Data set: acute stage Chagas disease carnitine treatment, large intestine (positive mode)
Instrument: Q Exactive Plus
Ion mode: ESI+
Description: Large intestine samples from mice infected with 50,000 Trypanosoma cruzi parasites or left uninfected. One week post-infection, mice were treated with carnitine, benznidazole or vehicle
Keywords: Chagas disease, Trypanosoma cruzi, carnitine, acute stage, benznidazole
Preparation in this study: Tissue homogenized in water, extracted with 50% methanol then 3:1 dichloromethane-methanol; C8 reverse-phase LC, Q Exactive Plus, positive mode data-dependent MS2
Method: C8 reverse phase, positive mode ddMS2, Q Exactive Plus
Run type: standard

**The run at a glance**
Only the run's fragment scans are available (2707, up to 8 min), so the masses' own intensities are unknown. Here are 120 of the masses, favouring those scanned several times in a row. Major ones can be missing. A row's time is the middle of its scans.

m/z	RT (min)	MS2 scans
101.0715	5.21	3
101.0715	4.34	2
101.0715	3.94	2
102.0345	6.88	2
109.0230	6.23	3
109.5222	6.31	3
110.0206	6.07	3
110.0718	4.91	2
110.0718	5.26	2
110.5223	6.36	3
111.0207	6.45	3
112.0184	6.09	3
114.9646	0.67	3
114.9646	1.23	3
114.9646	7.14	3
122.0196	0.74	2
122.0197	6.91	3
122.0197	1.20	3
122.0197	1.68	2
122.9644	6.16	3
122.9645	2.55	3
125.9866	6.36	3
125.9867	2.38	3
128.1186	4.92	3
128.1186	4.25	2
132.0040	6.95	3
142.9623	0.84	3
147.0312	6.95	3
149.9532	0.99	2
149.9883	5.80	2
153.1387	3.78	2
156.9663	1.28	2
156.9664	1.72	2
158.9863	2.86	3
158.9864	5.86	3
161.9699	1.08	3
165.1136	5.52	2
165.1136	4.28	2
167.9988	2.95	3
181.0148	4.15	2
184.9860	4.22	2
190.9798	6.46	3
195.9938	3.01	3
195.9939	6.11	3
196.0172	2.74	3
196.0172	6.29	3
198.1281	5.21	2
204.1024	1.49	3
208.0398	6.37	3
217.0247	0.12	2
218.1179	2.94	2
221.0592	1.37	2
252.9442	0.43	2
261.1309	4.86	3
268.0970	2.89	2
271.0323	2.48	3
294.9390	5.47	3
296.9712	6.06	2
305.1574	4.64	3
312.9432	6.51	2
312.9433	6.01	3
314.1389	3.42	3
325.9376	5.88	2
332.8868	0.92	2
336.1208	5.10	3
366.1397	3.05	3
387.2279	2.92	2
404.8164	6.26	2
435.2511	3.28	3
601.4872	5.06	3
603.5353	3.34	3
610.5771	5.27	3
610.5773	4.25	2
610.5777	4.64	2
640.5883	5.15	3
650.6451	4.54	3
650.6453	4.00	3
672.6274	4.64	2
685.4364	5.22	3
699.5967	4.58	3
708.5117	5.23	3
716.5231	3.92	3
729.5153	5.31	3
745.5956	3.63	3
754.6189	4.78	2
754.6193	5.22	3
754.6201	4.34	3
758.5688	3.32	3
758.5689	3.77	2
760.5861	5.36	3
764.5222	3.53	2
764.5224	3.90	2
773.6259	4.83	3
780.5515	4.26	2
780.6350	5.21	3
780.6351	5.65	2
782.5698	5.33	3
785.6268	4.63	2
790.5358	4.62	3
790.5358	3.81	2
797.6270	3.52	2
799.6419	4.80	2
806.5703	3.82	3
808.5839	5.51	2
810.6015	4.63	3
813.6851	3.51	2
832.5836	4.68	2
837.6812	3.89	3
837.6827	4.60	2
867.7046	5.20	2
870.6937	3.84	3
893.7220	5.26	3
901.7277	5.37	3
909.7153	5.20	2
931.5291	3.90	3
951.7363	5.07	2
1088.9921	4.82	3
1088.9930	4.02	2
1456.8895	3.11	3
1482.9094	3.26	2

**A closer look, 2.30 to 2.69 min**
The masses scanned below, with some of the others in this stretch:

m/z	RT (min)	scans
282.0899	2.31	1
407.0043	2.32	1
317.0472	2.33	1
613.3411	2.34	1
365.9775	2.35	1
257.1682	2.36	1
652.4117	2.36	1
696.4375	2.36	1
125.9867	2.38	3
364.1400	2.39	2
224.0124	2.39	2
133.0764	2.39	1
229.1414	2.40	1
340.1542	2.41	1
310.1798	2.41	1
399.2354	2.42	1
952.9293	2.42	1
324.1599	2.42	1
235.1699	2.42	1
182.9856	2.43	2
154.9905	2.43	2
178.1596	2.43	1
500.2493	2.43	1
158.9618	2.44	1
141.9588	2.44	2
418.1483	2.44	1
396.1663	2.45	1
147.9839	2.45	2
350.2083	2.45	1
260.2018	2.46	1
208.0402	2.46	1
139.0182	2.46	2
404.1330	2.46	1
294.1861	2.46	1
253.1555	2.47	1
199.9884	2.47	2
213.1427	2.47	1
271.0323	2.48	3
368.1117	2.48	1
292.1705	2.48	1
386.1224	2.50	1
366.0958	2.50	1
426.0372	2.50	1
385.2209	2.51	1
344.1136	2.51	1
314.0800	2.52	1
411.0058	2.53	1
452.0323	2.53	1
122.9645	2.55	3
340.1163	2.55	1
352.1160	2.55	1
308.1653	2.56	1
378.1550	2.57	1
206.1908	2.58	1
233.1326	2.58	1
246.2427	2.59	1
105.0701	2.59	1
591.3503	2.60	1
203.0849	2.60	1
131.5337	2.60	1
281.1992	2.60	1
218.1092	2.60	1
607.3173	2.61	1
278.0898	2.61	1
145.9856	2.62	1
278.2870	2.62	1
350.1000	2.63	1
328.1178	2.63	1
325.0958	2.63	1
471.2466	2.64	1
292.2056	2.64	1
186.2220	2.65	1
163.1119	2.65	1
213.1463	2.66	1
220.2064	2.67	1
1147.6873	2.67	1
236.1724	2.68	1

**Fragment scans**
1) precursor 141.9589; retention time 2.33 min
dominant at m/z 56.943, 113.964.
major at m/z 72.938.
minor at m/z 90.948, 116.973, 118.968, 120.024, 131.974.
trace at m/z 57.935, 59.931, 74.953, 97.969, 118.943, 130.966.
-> Likely inorganic or metal-containing ion.

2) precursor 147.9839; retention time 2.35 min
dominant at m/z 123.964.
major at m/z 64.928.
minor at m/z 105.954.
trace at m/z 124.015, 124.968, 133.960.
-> Likely inorganic or metal-containing ion.

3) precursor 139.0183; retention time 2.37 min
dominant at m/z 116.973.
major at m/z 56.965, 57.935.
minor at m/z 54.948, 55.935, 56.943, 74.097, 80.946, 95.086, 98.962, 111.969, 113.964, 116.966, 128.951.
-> Likely inorganic or metal-containing ion. A better scan would help confirm this.

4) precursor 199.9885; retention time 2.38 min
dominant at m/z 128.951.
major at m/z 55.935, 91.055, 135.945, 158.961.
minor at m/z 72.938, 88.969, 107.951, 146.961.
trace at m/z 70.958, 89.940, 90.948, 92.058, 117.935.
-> Likely inorganic or metal-containing ion.

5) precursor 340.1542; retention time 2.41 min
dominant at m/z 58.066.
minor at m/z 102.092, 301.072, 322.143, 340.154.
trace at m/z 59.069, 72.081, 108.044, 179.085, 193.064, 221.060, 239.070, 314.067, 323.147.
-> Neutral losses: H2O to 322.143. By mass alone: 102.092 C5H12NO+. No confident formula. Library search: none.

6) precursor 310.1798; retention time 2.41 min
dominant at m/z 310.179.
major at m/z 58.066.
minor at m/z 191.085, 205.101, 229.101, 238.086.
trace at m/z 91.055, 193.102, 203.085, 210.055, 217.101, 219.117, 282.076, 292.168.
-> The ion is C20H24NO2+.
Annotated peaks:
310.179 precursor
238.086 C15H12NO2+
229.101 C18H13+
219.117 C17H15+
217.101 C17H13+
210.055 C13H8NO2+
205.101 C16H13+
193.102 C15H13+
191.085 C15H11+
91.055 C7H7+
58.066 C3H8N+

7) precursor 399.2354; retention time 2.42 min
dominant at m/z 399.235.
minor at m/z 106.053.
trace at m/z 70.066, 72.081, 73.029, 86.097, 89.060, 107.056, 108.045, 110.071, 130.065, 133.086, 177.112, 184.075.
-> Ion formula probably C17H31N6O5+. This spectrum alone may not be enough to confirm it.
Annotated peaks:
399.235 precursor
184.075 C10H8N4+•
130.065 C9H8N+
110.071 C5H8N3+
108.045 C6H6NO+
106.053 C6H6N2+•
86.097 C5H12N+
73.029 C3H5O2+
72.081 C4H10N+
70.066 C4H8N+

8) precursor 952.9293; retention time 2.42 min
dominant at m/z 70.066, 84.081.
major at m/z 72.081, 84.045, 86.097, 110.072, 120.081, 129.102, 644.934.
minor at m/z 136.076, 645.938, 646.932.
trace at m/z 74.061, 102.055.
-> By mass alone: 136.076 C8H10NO+, 129.102 C6H13N2O+, 120.081 C8H10N+, 110.072 C5H8N3+, 102.055 C4H8NO2+, 86.097 C5H12N+, 84.081 C5H10N+, 84.045 C4H6NO+, 74.061 C3H8NO+, 72.081 C4H10N+, 70.066 C4H8N+. Commonly read as 136.076 (tyrosine immonium), 120.081 (phenylalanine immonium), 110.072 (histidine immonium), though other structures fit. No confident formula. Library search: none.

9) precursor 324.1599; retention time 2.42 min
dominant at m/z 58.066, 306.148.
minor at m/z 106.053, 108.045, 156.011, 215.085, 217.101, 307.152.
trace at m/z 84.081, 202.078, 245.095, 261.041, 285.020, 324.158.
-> Ion C20H22NO3+, likely [M+H]+ of C20H21NO3; structure open.
Annotated peaks:
324.158 precursor
306.148 C20H20NO2+
217.101 C17H13+
215.085 C17H11+
108.045 C6H6NO+
84.081 C5H10N+
58.066 C3H8N+

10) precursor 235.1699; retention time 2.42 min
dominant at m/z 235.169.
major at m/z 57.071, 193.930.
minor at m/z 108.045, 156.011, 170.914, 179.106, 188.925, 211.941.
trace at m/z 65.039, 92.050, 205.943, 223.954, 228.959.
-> Tentatively 3,5-Ditert-butyl-4-hydroxybenzaldehyde, CC(C)(C)c1cc(C=O)cc(C(C)(C)C)c1O or a related isomer (C15H22O2, [M+H]+).

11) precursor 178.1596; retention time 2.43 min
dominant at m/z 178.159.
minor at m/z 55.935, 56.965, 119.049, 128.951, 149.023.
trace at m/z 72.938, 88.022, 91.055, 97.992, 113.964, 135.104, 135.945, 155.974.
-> Ion formula probably C12H20N+. This spectrum alone may not be enough to confirm it.

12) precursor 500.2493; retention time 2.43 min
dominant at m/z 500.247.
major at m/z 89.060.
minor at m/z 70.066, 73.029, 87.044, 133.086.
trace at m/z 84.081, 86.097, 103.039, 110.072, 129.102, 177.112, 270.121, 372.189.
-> By mass alone: 133.086 C6H13O3+, 129.102 C6H13N2O+, 110.072 C5H8N3+, 103.039 C4H7O3+, 89.060 C4H9O2+, 87.044 C4H7O2+, 86.097 C5H12N+, 84.081 C5H10N+, 73.029 C3H5O2+, 70.066 C4H8N+. Commonly read as 133.086 (polyethylene glycol unit), 89.060 (polyethylene glycol unit), 86.097 (leucine or isoleucine immonium), though other structures fit. No confident formula. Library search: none.

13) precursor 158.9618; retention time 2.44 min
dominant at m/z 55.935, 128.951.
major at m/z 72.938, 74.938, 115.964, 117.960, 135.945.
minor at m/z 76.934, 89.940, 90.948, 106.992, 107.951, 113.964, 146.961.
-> Likely salt cluster ion.

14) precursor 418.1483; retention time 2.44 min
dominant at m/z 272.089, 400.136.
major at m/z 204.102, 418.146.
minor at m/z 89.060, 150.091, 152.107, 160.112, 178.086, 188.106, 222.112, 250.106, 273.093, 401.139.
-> Ion C19H25NNaO8+, likely [M+Na]+ of C19H25NO8; structure open. Another ion of the same compound would help confirm this.
Annotated peaks:
418.146 precursor
400.136 C19H23NNaO7+
272.089 C12H16O7+•
250.106 C11H17NNaO4+
222.112 C12H16NO3+
204.102 C12H14NO2+
178.086 C10H12NO2+
160.112 C11H14N+
152.107 C9H14NO+
150.091 C9H12NO+
89.060 C4H9O2+

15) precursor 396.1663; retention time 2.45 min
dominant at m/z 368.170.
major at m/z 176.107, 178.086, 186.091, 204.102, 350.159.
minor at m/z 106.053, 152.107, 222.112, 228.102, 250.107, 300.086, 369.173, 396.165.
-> Comes out with scan 14, and the two masses fit one molecule, C19H25NO8, as [M+Na]+ there and [M+H]+ here. The ion is then C19H26NO8+.
Annotated peaks:
396.165 precursor
350.159 C18H24NO6+
300.086 C16H14NO5+
228.102 C14H14NO2+
222.112 C12H16NO3+
204.102 C12H14NO2+
186.091 C12H12NO+
178.086 C10H12NO2+
176.107 C11H14NO+
152.107 C9H14NO+

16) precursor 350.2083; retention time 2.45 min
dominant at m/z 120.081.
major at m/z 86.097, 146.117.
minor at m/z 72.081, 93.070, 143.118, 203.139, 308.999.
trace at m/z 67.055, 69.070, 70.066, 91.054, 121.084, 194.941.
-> Ion C18H28N3O4+, likely [M+H]+ of C18H27N3O4; structure open.
Candidates for C18H27N3O4 [M+H]+, with the chance of each:
Leu-Phe-Ala, CC(C)CC(N)C(=O)NC(Cc1ccccc1)C(=O)NC(C)C(=O)O, p=10%
Phe-Ile-Ala, CCC(C)C(NC(=O)C(N)Cc1ccccc1)C(=O)NC(C)C(=O)O, p=7%
Ala-Phe-Leu, CC(C)CC(NC(=O)C(Cc1ccccc1)NC(=O)C(C)N)C(=O)O, p=5%
CCC(C)C(NC(=O)CNC(=O)C(N)Cc1ccccc1)C(=O)OC (in silico), p=4%
not listed, p=74%
Annotated peaks:
203.139 C9H19N2O3+
146.117 C7H16NO2+
143.118 C7H15N2O+
120.081 C8H10N+
93.070 C7H9+
91.054 C7H7+
86.097 C5H12N+
72.081 C4H10N+
70.066 C4H8N+
69.070 C5H9+
67.055 C5H7+

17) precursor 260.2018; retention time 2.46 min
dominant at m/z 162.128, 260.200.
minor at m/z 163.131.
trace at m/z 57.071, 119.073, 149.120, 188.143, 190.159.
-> Ion formula probably C17H26NO+.
Candidates for C17H25NO [M+H]+, with the chance of each:
Vesamicol, OC1CCCCC1N1CCC(c2ccccc2)CC1, p=35%
not listed, p=65%
Annotated peaks:
260.200 precursor
190.159 C13H20N+
162.128 C11H16N+
57.071 C4H9+

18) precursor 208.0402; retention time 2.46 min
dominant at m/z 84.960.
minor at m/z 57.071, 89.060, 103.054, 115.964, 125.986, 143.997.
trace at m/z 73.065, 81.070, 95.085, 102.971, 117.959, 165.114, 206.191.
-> By mass alone: 89.060 C4H9O2+, 73.065 C4H9O+. Commonly read as 89.060 (polyethylene glycol unit), though other structures fit. No confident formula. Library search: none.

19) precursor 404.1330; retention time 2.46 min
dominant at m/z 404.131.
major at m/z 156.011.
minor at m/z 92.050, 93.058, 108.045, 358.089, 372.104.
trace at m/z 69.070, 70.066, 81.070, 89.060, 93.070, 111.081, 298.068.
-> By mass alone: 111.081 C7H11O+, 108.045 C6H6NO+, 93.070 C7H9+, 92.050 C6H6N+, 89.060 C4H9O2+, 81.070 C6H9+, 70.066 C4H8N+, 69.070 C5H9+. Commonly read as 70.066 (proline immonium), though other structures fit. Formula candidates: C24H22NO3S+ 0.12. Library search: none.

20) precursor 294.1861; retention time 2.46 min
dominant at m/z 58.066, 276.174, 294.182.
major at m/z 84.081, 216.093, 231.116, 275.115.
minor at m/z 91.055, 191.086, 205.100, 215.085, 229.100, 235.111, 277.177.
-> By mass alone: 91.055 C7H7+, 84.081 C5H10N+. Commonly read as 91.055 (benzyl or tropylium), 84.081 (lysine or pipecolate immonium), though other structures fit. No confident formula. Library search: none.

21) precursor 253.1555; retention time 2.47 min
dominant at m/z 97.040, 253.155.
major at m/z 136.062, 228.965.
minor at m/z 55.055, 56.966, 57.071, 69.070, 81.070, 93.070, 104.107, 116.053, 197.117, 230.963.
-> By mass alone: 104.107 C5H14NO+, 97.040 C4H5N2O+, 93.070 C7H9+, 81.070 C6H9+, 69.070 C5H9+. Commonly read as 104.107 (choline), though other structures fit. No confident formula. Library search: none.

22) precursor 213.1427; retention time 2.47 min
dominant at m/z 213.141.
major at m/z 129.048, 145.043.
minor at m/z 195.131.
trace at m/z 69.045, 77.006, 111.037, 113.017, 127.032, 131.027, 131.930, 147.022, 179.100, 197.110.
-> Neutral losses: H2O to 195.131. By mass alone: 69.045 C3H5N2+. No confident formula. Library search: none.

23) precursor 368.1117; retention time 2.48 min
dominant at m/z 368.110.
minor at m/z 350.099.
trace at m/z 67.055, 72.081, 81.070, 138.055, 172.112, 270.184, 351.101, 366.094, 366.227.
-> Ion formula probably C18H19NNaO6+. Another ion of the same compound would help confirm this.

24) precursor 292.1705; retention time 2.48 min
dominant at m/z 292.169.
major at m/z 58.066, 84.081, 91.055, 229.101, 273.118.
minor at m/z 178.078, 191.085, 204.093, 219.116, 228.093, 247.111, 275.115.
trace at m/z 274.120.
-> Ion C20H22NO+, likely [M+H]+ of C20H21NO; structure open. A better scan would help confirm this.
Candidates for C20H21NO [M+H]+, with the chance of each:
CN(C)CCC=C1c2ccccc2C2OC2c2ccccc21, p=17%
CN(C)CCC=C1c2ccccc2CC(=O)c2ccccc21 (in silico), p=10%
not listed, p=73%
Annotated peaks:
292.169 precursor
247.111 C18H15O+
229.101 C18H13+
228.093 C18H12+•
219.116 C17H15+
191.085 C15H11+
178.078 C14H10+•
91.055 C7H7+
84.081 C5H10N+
58.066 C3H8N+

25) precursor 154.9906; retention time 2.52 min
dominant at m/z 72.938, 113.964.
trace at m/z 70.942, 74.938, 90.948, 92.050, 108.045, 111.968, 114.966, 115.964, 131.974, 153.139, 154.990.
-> Likely inorganic or metal-containing ion.

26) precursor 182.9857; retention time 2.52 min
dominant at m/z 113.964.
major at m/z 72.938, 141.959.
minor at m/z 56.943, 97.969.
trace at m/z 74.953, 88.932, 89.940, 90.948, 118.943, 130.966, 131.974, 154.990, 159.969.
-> Likely inorganic or metal-containing ion.

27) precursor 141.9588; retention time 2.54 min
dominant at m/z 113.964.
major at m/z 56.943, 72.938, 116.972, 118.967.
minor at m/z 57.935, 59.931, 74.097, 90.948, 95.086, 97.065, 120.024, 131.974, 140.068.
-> Likely inorganic or metal-containing ion.

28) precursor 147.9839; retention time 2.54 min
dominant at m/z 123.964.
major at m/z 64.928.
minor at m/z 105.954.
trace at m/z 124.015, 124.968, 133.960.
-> Likely inorganic or metal-containing ion.

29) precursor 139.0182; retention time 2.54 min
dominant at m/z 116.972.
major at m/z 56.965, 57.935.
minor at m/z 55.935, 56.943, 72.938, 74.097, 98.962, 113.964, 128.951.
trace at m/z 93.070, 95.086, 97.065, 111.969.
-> Likely inorganic or metal-containing ion.

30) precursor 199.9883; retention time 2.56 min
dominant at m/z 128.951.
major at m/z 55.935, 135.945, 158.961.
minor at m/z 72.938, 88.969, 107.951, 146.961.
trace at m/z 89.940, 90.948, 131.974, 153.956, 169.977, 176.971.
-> Likely inorganic or metal-containing ion.

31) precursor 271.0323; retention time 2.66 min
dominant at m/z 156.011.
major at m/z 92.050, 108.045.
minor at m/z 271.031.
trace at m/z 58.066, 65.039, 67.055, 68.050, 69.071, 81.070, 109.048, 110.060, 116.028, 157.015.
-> Level 2: sulfamethizole | C9H10N4O2S2 | [M+H]+ | Cc1nnc(NS(=O)(=O)c2ccc(N)cc2)s1.
Annotated peaks:
271.031 precursor
156.011 C6H6NO2S+
116.028 C3H6N3S+
110.060 C6H8NO+
108.045 C6H6NO+
92.050 C6H6N+
68.050 C4H6N+
65.039 C5H5+

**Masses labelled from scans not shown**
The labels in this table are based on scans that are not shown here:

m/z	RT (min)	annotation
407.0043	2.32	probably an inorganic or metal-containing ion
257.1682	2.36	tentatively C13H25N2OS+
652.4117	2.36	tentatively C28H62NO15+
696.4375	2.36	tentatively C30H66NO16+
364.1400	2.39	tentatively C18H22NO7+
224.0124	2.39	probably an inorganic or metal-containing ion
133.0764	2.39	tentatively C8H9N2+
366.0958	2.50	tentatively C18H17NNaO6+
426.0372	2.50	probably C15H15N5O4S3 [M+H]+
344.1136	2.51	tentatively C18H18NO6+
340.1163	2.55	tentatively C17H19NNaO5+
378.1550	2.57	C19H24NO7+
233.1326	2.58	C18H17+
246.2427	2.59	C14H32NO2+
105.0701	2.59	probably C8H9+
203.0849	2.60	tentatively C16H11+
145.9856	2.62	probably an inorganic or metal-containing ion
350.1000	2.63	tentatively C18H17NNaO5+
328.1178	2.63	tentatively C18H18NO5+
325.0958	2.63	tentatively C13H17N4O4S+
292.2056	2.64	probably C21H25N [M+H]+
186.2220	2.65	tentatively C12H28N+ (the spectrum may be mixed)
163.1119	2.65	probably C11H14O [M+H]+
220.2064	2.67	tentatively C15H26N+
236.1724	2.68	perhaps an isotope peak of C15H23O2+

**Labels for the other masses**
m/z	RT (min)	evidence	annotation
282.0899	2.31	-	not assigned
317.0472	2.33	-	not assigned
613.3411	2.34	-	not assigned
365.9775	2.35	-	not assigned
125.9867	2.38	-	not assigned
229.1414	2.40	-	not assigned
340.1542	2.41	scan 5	not assigned
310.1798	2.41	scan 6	C20H24NO2+
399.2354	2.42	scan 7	tentatively C17H31N6O5+
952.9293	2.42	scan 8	not assigned
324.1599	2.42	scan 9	probably C20H21NO3 [M+H]+
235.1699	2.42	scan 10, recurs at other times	tentatively 3,5-Ditert-butyl-4-hydroxybenzaldehyde or an isomer, C15H22O2 [M+H]+, usually a lab contaminant (perhaps background, or a peak's tail)
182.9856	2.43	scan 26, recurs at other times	probably an inorganic or metal-containing ion (perhaps background, or a peak's tail)
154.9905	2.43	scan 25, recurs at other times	probably an inorganic or metal-containing ion (perhaps background, or a peak's tail)
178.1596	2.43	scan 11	tentatively C12H20N+
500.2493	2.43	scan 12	not assigned
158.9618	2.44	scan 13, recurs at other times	probably a salt cluster ion (perhaps background, or a peak's tail)
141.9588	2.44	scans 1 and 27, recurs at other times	probably an inorganic or metal-containing ion (perhaps background, or a peak's tail)
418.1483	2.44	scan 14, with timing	probably [M+Na]+ of the molecule that gives 396.1663 (C19H25NO8)
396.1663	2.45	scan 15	probably C19H25NO8 [M+H]+
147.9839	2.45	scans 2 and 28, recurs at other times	probably an inorganic or metal-containing ion (perhaps background, or a peak's tail)
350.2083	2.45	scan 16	probably C18H27N3O4 [M+H]+
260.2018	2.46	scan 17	tentatively C17H26NO+
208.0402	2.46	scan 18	not assigned
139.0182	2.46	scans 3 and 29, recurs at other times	probably an inorganic or metal-containing ion (perhaps background, or a peak's tail)
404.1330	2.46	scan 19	not assigned
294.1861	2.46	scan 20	not assigned
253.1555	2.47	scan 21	not assigned
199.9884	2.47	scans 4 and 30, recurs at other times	probably an inorganic or metal-containing ion (perhaps background, or a peak's tail)
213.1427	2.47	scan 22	not assigned
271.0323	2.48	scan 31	putatively sulfamethizole, C9H10N4O2S2 [M+H]+, often an added standard
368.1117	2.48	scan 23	tentatively C18H19NNaO6+
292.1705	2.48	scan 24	probably C20H21NO [M+H]+
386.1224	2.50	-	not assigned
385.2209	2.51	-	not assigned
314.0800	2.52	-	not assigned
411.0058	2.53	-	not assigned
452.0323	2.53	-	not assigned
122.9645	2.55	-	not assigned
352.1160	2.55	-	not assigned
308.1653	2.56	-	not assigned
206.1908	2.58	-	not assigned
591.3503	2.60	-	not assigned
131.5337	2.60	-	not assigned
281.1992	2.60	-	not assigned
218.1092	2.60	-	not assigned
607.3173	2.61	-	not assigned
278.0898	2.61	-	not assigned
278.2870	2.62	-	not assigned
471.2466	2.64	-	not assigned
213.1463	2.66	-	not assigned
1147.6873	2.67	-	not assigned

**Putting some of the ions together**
- At 2.45 min, 2 masses probably come from one molecule, C19H25NO8: 396.1663 [M+H]+ and 418.1483 [M+Na]+.